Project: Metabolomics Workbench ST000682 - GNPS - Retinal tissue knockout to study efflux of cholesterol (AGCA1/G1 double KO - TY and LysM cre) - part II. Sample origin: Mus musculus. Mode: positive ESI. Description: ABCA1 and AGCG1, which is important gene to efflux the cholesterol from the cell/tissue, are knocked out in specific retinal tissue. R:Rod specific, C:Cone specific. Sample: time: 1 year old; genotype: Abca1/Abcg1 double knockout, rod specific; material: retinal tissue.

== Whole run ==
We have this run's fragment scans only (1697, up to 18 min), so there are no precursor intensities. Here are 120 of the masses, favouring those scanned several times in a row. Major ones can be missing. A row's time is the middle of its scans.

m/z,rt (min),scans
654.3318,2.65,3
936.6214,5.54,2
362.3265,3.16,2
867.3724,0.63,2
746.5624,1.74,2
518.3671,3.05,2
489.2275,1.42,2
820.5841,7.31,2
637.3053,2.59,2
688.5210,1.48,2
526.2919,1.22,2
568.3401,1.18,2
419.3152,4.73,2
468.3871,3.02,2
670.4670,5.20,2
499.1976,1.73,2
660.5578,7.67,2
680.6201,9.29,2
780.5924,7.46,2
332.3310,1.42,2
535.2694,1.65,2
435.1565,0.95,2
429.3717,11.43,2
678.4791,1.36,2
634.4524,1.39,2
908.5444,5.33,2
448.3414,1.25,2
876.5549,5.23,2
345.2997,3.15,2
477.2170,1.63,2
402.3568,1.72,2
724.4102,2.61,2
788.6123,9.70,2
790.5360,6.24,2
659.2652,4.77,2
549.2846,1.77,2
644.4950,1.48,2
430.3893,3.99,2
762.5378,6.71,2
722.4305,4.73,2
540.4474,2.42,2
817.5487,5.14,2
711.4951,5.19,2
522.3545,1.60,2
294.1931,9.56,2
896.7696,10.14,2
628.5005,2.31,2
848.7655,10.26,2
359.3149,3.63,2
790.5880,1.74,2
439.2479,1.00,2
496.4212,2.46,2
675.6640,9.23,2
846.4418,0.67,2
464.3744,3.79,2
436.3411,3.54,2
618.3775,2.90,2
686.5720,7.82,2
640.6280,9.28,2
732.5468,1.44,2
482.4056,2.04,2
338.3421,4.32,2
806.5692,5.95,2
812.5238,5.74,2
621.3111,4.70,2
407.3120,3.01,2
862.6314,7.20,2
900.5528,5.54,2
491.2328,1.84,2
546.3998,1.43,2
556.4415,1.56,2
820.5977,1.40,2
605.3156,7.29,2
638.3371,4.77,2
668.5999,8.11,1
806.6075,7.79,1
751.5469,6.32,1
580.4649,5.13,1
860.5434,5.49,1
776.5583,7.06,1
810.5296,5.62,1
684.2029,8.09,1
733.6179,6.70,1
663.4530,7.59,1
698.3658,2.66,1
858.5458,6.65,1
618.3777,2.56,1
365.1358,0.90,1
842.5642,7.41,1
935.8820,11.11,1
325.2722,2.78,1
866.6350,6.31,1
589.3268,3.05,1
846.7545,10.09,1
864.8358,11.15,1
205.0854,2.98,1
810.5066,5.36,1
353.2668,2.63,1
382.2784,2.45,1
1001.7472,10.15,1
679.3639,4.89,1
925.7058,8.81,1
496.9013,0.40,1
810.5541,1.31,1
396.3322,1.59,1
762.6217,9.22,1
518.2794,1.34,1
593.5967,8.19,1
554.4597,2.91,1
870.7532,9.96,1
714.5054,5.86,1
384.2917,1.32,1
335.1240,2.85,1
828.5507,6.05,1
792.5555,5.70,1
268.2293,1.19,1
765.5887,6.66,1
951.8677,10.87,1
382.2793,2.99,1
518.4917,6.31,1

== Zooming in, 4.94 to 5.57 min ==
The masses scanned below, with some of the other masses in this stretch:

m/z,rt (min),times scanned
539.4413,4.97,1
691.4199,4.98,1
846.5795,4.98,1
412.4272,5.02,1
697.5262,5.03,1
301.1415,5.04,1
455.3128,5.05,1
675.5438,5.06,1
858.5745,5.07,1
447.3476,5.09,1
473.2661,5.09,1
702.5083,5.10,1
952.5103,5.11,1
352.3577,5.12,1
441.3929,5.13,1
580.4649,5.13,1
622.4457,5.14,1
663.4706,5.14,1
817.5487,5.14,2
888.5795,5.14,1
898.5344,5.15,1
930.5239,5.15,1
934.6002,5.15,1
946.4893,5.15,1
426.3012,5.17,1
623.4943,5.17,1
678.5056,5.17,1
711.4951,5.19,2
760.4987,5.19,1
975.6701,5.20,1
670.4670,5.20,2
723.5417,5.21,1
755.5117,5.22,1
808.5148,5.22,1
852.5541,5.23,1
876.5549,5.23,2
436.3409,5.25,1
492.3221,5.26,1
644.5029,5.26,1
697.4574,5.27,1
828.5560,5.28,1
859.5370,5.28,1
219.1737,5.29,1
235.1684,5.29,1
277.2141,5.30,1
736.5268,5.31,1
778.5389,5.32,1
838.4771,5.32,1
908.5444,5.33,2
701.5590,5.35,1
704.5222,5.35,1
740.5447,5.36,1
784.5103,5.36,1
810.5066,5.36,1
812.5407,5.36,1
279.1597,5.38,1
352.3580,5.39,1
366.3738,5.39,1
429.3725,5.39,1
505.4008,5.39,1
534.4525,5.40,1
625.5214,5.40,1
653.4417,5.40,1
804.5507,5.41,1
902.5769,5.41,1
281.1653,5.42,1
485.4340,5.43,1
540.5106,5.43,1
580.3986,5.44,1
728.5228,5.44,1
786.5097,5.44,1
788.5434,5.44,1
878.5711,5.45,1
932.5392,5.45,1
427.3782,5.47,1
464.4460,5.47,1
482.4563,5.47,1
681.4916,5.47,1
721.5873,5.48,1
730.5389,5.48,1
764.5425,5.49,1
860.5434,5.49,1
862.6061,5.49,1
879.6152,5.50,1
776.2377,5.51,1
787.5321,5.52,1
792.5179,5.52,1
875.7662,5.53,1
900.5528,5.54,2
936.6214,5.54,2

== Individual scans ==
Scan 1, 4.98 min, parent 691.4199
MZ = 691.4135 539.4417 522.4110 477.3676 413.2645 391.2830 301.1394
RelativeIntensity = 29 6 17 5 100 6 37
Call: Ion C40H60NaO8+, likely [M+Na]+ of C40H60O8; structure open. Confidence 0.76.
Structure candidates for C40H60O8 [M+Na]+, most likely first:
- CCC(C)C(=O)c1c(O)c(CC=C(C)C)c(O)c(C(CCCCC(C)C)c2c(O)c(CC=C(C)C)c(O)c(C(O)C(C)CC)c2O)c1O (in silico) 14%
- none of these 86%
Peaks:
- 691.4135 precursor
- 477.3676 C31H50NaO2+
- 413.2645 C24H38NaO4+
- 301.1394 C16H22NaO4+

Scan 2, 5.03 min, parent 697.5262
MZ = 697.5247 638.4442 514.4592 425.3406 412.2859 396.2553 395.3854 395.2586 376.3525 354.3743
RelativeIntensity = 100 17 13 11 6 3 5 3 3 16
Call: Tentative composition C37H75N2NaO6P+. Confidence 0.56.
Peaks:
- 697.5247 precursor
- 425.3406 C22H50O5P+
- 395.3854 C26H51O2+
- 376.3525 C23H47NNaO+
- 354.3743 C23H48NO+

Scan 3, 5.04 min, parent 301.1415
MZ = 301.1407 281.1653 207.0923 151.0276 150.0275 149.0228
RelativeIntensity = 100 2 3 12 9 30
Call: Ion C16H22NaO4+, likely [M+Na]+ of C16H22O4; structure open. Confidence 0.99. Likely class: Benzene and substituted derivatives.
Peaks:
- 301.1407 precursor
- 149.0228 C8H5O3+

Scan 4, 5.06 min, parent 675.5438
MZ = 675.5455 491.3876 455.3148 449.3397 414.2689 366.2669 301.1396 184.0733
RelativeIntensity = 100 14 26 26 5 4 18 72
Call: [M+H]+ of SM 32:1;O2, C37H75N2O6P (rule-based lipid annotation). Sum composition; the individual chains are not resolved.
Peaks:
- 675.5455 precursor
- 491.3876 C27H56O5P+
- 449.3397 C24H50O5P+
- 184.0733 C5H15NO4P+

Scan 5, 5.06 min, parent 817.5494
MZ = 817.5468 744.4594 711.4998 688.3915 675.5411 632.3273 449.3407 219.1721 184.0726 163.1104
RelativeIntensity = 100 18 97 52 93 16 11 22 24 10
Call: Tentative composition C48H73N4O7+. A better scan would help confirm this. Confidence 0.67.
Peaks:
- 817.5468 precursor
- 744.4594 C44H62N3O7+ loss of C4H11N
- 688.3915 C40H54N3O7+
- 449.3407 C31H45O2+
- 219.1721 C13H21N3+•
- 163.1104 C9H13N3+•

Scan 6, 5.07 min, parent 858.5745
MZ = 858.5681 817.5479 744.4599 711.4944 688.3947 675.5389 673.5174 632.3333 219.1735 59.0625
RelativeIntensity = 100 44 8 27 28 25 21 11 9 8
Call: Tentative composition C50H76N5O7+. Another ion of the same compound would help confirm this. Confidence 0.56.
Peaks:
- 858.5681 precursor
- 817.5479 C48H73N4O7+ loss of C2H3N
- 744.4599 C44H62N3O7+
- 688.3947 C40H54N3O7+
- 632.3333 C36H46N3O7+
- 219.1735 C15H23O+

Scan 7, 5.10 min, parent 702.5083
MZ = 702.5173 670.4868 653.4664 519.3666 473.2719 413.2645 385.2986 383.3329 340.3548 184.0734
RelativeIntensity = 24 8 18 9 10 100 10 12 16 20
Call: Tentative composition C38H73NO8P+. Confidence 0.74.
Peaks:
- 413.2645 C19H42O7P+
- 383.3329 C27H43O+
- 184.0734 C5H15NO4P+

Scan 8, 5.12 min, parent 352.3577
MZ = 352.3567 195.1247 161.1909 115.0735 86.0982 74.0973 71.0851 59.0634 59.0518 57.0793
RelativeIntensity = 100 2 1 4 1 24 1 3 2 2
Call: Tentative composition C23H46NO+. Confidence 0.71.
Peaks:
- 352.3567 precursor
- 74.0973 C4H12N+
- 71.0851 C5H11+

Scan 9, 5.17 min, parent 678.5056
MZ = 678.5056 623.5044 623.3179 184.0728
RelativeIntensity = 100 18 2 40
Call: Fragments are those of a phosphatidylcholine. Mass fits PC 28:0, C36H72NO8P, as [M+H]+. Only the total of carbons and double bonds is known.
Peaks:
- 678.5056 precursor
- 623.5044 C34H72O7P+ loss of C2HNO
- 184.0728 C5H15NO4P+

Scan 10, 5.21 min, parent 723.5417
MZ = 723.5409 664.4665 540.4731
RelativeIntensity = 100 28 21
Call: Tentatively the lipid SM 34:2;O2 (C39H77N2O6P, [M+Na]+). Confidence 0.55.
Peaks:
- 723.5409 precursor
- 664.4665 C36H68NNaO6P+ loss of C3H9N
- 540.4731 C34H63NNaO2+

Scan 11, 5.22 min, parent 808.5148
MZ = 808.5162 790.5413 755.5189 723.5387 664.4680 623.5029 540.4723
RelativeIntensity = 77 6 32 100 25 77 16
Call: phosphatidylserine; PS 38:6; C44H74NO10P; [M+H]+. Only the total of carbons and double bonds is known.
Peaks:
- 808.5162 precursor
- 664.4680 C38H67NO6P+

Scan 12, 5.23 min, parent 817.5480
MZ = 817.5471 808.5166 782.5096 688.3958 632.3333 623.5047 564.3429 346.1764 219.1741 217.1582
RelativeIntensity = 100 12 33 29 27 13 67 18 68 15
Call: Ion C48H73N4O7+, likely [M+NH4]+ of C48H69N3O7; structure open. Confidence 0.74. Likely class: Benzene and substituted derivatives.
Structure candidates for C48H69N3O7 [M+NH4]+, most likely first:
- CC(C)(C)c1cc(Cn2c(=O)n(Cc3cc(C(C)(C)C)c(O)c(C(C)(C)C)c3)c(=O)n(C(O)c3cc(C(C)(C)C)c(O)c(C(C)(C)C)c3)c2=O)cc(C(C)(C)C)c1O (in silico) 12%
- CC(C)(C)c1cc(Cn2c(=O)n(Cc3cc(C(C)(C)C)c(O)c(C(C)(C)C)c3)c(=O)n(Cc3cc(C(C)(C)C)c(O)c(C(C)(C)CO)c3)c2=O)cc(C(C)(C)C)c1O (in silico) 4%
- none of these 84%
Peaks:
- 817.5471 precursor
- 782.5096 C48H68N3O6+ loss of H2O + NH3
- 688.3958 C40H54N3O7+
- 632.3333 C36H46N3O7+
- 564.3429 C33H46N3O5+
- 346.1764 C18H24N3O4+
- 219.1741 C15H23O+
- 217.1582 C15H21O+

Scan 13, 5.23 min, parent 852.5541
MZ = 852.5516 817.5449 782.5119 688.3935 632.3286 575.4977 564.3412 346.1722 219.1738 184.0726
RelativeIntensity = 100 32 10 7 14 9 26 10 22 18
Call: [M+H]+ of PC 42:11, C50H78NO8P (rule-based lipid annotation).
Peaks:
- 852.5516 precursor
- 782.5119 C46H73NO7P+ loss of C4H6O
- 688.3935 C38H59NO8P+
- 564.3412 C31H51NO6P+
- 219.1738 C15H23O+
- 184.0726 C5H15NO4P+

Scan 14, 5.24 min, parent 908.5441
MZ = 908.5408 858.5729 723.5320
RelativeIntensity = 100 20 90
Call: Tentative composition C52H79NO10P+.

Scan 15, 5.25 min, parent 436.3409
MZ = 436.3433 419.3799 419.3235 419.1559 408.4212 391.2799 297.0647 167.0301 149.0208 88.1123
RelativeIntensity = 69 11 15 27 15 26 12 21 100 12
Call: Tentative composition C26H46NO4+. The call may need more than this one scan. Some main peaks are unassigned, so the spectrum may be mixed.

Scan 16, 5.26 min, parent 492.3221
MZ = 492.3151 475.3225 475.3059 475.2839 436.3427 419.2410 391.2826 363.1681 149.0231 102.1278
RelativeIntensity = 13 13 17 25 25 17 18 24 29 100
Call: By mass alone: 102.1278 C6H16N+. Formula candidates: C30H42N3O3+ 0.10. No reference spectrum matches.

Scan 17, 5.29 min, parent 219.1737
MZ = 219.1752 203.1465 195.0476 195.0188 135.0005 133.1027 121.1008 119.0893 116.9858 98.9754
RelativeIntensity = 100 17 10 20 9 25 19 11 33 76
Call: Tentative composition C15H23O+. The call may need more than this one scan. Some main peaks are unassigned, so the spectrum may be mixed.

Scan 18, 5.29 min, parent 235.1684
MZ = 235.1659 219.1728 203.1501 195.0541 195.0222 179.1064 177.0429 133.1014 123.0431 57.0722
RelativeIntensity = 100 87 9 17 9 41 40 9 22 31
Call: Losses from the precursor: C4H8 to 179.1064. By mass alone: 133.1014 C10H13+. Formula: undetermined. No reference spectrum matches.

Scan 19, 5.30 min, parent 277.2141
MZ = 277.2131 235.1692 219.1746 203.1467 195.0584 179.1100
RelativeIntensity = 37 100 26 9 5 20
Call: Ion C18H29O2+, likely [M+H]+ of C18H28O2; structure open. A better scan would help confirm this. Confidence 0.78.
Peaks:
- 277.2131 precursor
- 235.1692 C15H23O2+ loss of C3H6
- 219.1746 C15H23O+ loss of C3H6O

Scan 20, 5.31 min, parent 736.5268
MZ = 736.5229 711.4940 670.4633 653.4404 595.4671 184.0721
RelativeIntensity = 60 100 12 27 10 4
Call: Tentative composition C42H75NO7P+. A better scan would help confirm this. Some main peaks are unassigned, so the spectrum may be mixed.

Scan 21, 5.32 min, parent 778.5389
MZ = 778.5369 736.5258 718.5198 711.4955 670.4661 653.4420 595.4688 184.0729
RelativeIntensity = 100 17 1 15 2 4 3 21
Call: Level 3: PC 36:6 | C44H76NO8P | [M+H]+. Only the total of carbons and double bonds is known.
Peaks:
- 778.5369 precursor
- 736.5258 C42H75NO7P+ loss of C2H2O
- 718.5198 C42H73NO6P+ loss of C2H4O2
- 711.4955 C40H72O8P+ loss of C4H5N
- 653.4420 C36H64NO7P+•
- 184.0729 C5H15NO4P+

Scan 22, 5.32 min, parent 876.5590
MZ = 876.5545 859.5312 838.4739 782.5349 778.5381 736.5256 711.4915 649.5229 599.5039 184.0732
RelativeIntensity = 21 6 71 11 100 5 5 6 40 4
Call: Composition C45H83NO13P+; not identified further. Confidence 0.92. Likely class: Glycerophospholipids.
Peaks:
- 876.5545 precursor
- 859.5312 C45H80O13P+ loss of NH3
- 782.5349 C43H77NO9P+ loss of C2H6O4
- 778.5381 C44H77NO8P+
- 736.5256 C42H75NO7P+
- 649.5229 C36H73O9+
- 599.5039 C39H67O4+
- 184.0732 C5H15NO4P+

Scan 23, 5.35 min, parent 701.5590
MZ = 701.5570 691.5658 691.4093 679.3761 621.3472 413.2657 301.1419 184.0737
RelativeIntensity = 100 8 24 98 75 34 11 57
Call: [M+H]+ of SM 34:2;O2, C39H77N2O6P (rule-based lipid annotation). Only the total of carbons and double bonds is known.
Peaks:
- 701.5570 precursor
- 184.0737 C5H15NO4P+

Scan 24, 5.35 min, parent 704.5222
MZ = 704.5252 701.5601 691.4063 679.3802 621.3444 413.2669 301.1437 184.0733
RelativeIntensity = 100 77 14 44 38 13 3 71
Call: [M+H]+ of PC 30:1, C38H74NO8P (rule-based lipid annotation).
Peaks:
- 704.5252 precursor
- 413.2669 C19H42O7P+
- 301.1437 C18H21O4+
- 184.0733 C5H15NO4P+

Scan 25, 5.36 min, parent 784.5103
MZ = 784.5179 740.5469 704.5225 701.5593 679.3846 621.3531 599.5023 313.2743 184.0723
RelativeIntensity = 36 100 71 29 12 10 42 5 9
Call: PS 36:4, C42H74NO10P, [M+H]+; phosphatidylserine by its class-specific fragments. Only the total of carbons and double bonds is known.
Peaks:
- 784.5179 precursor
- 599.5023 C39H67O4+
- 313.2743 C19H37O3+

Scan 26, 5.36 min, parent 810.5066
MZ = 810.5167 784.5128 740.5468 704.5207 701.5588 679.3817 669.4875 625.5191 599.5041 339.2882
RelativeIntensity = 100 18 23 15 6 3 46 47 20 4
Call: Fragments are those of a phosphatidylethanolamine. Mass fits PE 42:11, C47H72NO8P, as [M+H]+. Sum composition; the individual chains are not resolved.
Peaks:
- 669.4875 C45H65O4+
- 625.5191 C41H69O4+
- 599.5041 C39H67O4+
- 339.2882 C21H39O3+

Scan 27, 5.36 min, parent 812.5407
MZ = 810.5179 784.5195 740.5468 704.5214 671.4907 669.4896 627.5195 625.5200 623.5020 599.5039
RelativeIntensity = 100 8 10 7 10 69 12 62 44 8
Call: [M+NH4]+ of PG 38:6, C44H75O10P (rule-based lipid annotation). Sum composition; the individual chains are not resolved.
Peaks:
- 704.5214 C38H75NO8P+
- 671.4907 C41H67O7+
- 627.5195 C37H71O7+
- 599.5039 C39H67O4+

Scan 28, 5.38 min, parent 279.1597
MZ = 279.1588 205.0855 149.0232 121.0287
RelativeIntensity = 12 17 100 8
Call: Composition C16H23O4+; not identified further. Confidence 1.00. Likely class: Benzene and substituted derivatives. May be an in-source fragment.
Peaks:
- 279.1588 precursor
- 205.0855 C12H13O3+ loss of C4H10O
- 149.0232 C8H5O3+
- 121.0287 C7H5O2+

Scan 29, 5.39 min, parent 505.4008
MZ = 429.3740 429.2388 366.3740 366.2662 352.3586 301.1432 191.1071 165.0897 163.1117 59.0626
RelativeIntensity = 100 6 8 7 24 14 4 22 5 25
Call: Formula candidates: C30H53N2O4+ 0.15. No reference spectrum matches.

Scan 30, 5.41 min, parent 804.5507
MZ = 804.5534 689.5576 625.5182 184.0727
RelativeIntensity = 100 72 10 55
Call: Fragments are those of a phosphatidylcholine. Mass fits PC 38:7, C46H78NO8P, as [M+H]+.
Peaks:
- 804.5534 precursor
- 184.0727 C5H15NO4P+

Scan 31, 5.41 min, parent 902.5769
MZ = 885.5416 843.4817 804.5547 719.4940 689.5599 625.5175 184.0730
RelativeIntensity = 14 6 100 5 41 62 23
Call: Tentative composition C47H85NO13P+. Confidence 0.89. Likely class: Glycerophospholipids. A better scan would help confirm this.
Peaks:
- 184.0730 C5H15NO4P+

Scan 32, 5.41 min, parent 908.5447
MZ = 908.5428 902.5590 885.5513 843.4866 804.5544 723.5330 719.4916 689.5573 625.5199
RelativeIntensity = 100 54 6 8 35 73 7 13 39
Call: PS 46:12, C52H78NO10P, [M+H]+; phosphatidylserine by its class-specific fragments. Only the total of carbons and double bonds is known.

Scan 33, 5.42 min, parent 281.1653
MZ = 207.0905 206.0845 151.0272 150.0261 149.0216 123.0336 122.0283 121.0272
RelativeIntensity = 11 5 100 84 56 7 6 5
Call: Composition C16H23O4+; not identified further. What was isolated is the M+2 isotope of that ion.

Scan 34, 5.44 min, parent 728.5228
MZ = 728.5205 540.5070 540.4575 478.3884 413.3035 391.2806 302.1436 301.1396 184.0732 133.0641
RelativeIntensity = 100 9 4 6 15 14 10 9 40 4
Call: Level 3: PC 32:3 | C40H74NO8P | [M+H]+.
Peaks:
- 728.5205 precursor
- 478.3884 C29H52NO4+
- 413.3035 C20H46O6P+
- 301.1396 C11H26O7P+
- 184.0732 C5H15NO4P+
- 133.0641 C9H9O+

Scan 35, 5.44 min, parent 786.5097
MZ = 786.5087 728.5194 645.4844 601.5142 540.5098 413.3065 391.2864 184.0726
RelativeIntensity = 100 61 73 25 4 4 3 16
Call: Tentative composition C42H75NO10P+. What was isolated is the M+2 isotope of that ion. Confidence 0.61.

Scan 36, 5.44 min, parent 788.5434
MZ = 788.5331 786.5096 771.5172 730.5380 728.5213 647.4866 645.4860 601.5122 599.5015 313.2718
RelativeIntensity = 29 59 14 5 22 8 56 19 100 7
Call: Composition C42H79NO10P+; not identified further. Confidence 0.97. Likely class: Glycerophospholipids.
Peaks:
- 771.5172 C42H76O10P+ loss of NH3
- 730.5380 C40H77NO8P+ loss of C2H2O2
- 728.5213 C40H75NO8P+ loss of C2H4O2
- 647.4866 C39H67O7+
- 645.4860 C36H70O7P+
- 599.5015 C39H67O4+
- 313.2718 C19H37O3+

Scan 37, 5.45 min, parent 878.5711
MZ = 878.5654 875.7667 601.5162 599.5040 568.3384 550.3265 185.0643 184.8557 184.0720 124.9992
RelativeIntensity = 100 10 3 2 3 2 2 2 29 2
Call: Lipid: PC 44:12 (C52H80NO8P, [M+H]+). Sum composition; the individual chains are not resolved.
Peaks:
- 878.5654 precursor
- 601.5162 C39H69O4+
- 599.5040 C39H67O4+
- 550.3265 C30H49NO6P+
- 184.0720 C5H15NO4P+
- 124.9992 C2H6O4P+

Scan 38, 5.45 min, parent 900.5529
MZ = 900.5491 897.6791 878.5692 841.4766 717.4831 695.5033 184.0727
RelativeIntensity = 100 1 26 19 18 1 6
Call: Tentative composition C52H80NNaO8P+. Confidence 0.78.
Peaks:
- 900.5491 precursor
- 841.4766 C49H71NaO8P+ loss of C3H9N

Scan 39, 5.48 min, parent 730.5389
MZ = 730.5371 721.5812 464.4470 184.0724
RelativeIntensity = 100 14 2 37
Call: Level 3: PC 32:2 | C40H76NO8P | [M+H]+.
Peaks:
- 730.5371 precursor
- 464.4470 C30H58NO2+
- 184.0724 C5H15NO4P+

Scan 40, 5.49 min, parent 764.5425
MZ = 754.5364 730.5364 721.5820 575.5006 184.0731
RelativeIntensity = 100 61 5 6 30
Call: Tentative composition C40H79NO10P+. Some main peaks are unassigned, so the spectrum may be mixed.

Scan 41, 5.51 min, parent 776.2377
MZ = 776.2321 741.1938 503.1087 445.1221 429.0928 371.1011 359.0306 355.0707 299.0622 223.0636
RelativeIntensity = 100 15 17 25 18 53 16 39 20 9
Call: Reads as siloxane background ion. Confidence 0.95.

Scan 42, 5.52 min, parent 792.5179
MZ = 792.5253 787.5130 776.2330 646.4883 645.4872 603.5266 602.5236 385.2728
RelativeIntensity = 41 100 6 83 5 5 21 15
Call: Tentative composition C44H75NO9P+.

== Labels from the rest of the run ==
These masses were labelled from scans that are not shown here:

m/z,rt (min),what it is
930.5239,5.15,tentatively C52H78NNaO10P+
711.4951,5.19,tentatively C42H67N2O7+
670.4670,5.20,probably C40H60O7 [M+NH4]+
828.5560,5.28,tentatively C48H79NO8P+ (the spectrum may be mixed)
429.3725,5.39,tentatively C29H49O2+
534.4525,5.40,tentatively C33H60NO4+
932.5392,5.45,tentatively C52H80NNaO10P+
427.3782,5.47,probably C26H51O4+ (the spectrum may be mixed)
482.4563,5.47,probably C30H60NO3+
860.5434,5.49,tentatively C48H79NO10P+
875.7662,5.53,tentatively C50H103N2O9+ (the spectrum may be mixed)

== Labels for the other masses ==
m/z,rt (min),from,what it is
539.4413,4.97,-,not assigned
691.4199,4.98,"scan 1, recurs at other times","probably C40H60O8 [M+Na]+ (perhaps background, or a peak's tail)"
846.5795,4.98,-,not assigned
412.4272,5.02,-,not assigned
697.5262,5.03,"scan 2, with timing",probably [M+Na]+ of the molecule that gives 675.5438 (SM 32:1;O2)
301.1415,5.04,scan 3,probably C16H22O4 [M+Na]+
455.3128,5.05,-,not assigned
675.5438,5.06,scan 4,"SM 32:1;O2, C37H75N2O6P [M+H]+"
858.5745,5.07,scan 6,tentatively C50H76N5O7+
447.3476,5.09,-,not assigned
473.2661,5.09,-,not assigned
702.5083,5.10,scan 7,tentatively C38H73NO8P+
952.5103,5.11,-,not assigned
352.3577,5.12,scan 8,tentatively C23H46NO+
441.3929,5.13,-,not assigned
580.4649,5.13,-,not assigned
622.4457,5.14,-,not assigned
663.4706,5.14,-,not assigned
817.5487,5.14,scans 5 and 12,probably C48H69N3O7 [M+NH4]+
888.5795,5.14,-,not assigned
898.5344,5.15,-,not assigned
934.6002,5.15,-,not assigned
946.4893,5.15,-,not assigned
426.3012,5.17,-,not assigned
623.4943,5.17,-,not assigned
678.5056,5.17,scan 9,"PC 28:0, C36H72NO8P [M+H]+"
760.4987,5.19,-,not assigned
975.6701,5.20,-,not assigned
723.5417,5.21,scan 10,"tentatively SM 34:2;O2, C39H77N2O6P [M+Na]+"
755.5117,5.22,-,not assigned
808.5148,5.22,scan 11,"PS 38:6, C44H74NO10P [M+H]+"
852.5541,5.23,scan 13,"PC 42:11, C50H78NO8P [M+H]+"
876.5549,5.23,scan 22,C45H83NO13P+
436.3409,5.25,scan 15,tentatively C26H46NO4+ (the spectrum may be mixed)
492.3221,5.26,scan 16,not assigned
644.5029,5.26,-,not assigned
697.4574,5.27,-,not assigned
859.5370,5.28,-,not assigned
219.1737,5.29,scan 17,tentatively C15H23O+ (the spectrum may be mixed)
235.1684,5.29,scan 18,not assigned
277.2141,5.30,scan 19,probably C18H28O2 [M+H]+
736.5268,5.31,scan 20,tentatively C42H75NO7P+ (the spectrum may be mixed)
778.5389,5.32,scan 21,"PC 36:6, C44H76NO8P [M+H]+"
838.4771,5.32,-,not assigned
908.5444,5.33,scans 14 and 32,"PS 46:12, C52H78NO10P [M+H]+"
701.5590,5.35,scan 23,"SM 34:2;O2, C39H77N2O6P [M+H]+"
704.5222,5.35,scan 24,"PC 30:1, C38H74NO8P [M+H]+"
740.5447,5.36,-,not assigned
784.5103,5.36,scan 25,"PS 36:4, C42H74NO10P [M+H]+"
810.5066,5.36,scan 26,"PE 42:11, C47H72NO8P [M+H]+"
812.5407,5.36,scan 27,"PG 38:6 or its isomer BMP, C44H75O10P [M+NH4]+"
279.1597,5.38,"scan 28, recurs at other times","C16H23O4+ (perhaps background, or a peak's tail)"
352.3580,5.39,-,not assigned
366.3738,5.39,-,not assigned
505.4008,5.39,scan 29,not assigned
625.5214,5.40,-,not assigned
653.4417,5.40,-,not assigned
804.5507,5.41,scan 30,"PC 38:7, C46H78NO8P [M+H]+"
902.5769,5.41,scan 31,tentatively C47H85NO13P+
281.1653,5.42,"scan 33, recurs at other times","perhaps an isotope peak of C16H23O4+ (perhaps background, or a peak's tail)"
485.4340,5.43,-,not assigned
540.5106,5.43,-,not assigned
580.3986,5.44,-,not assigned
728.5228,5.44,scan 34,"PC 32:3, C40H74NO8P [M+H]+"
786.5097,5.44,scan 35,perhaps an isotope peak of C42H75NO10P+
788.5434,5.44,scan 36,C42H79NO10P+
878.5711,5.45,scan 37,"PC 44:12, C52H80NO8P [M+H]+"
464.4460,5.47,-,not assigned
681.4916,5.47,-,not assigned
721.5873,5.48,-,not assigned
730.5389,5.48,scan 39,"PC 32:2, C40H76NO8P [M+H]+"
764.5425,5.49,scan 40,tentatively C40H79NO10P+ (the spectrum may be mixed)
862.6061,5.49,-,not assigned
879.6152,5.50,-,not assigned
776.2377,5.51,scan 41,probably a siloxane background ion
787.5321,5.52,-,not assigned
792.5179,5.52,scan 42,tentatively C44H75NO9P+
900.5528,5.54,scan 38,tentatively C52H80NNaO8P+
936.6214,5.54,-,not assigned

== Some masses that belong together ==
- At 5.06 min, 2 masses probably come from one molecule, SM 32:1;O2 (C37H75N2O6P): 675.5438 [M+H]+ and 697.5262 [M+Na]+.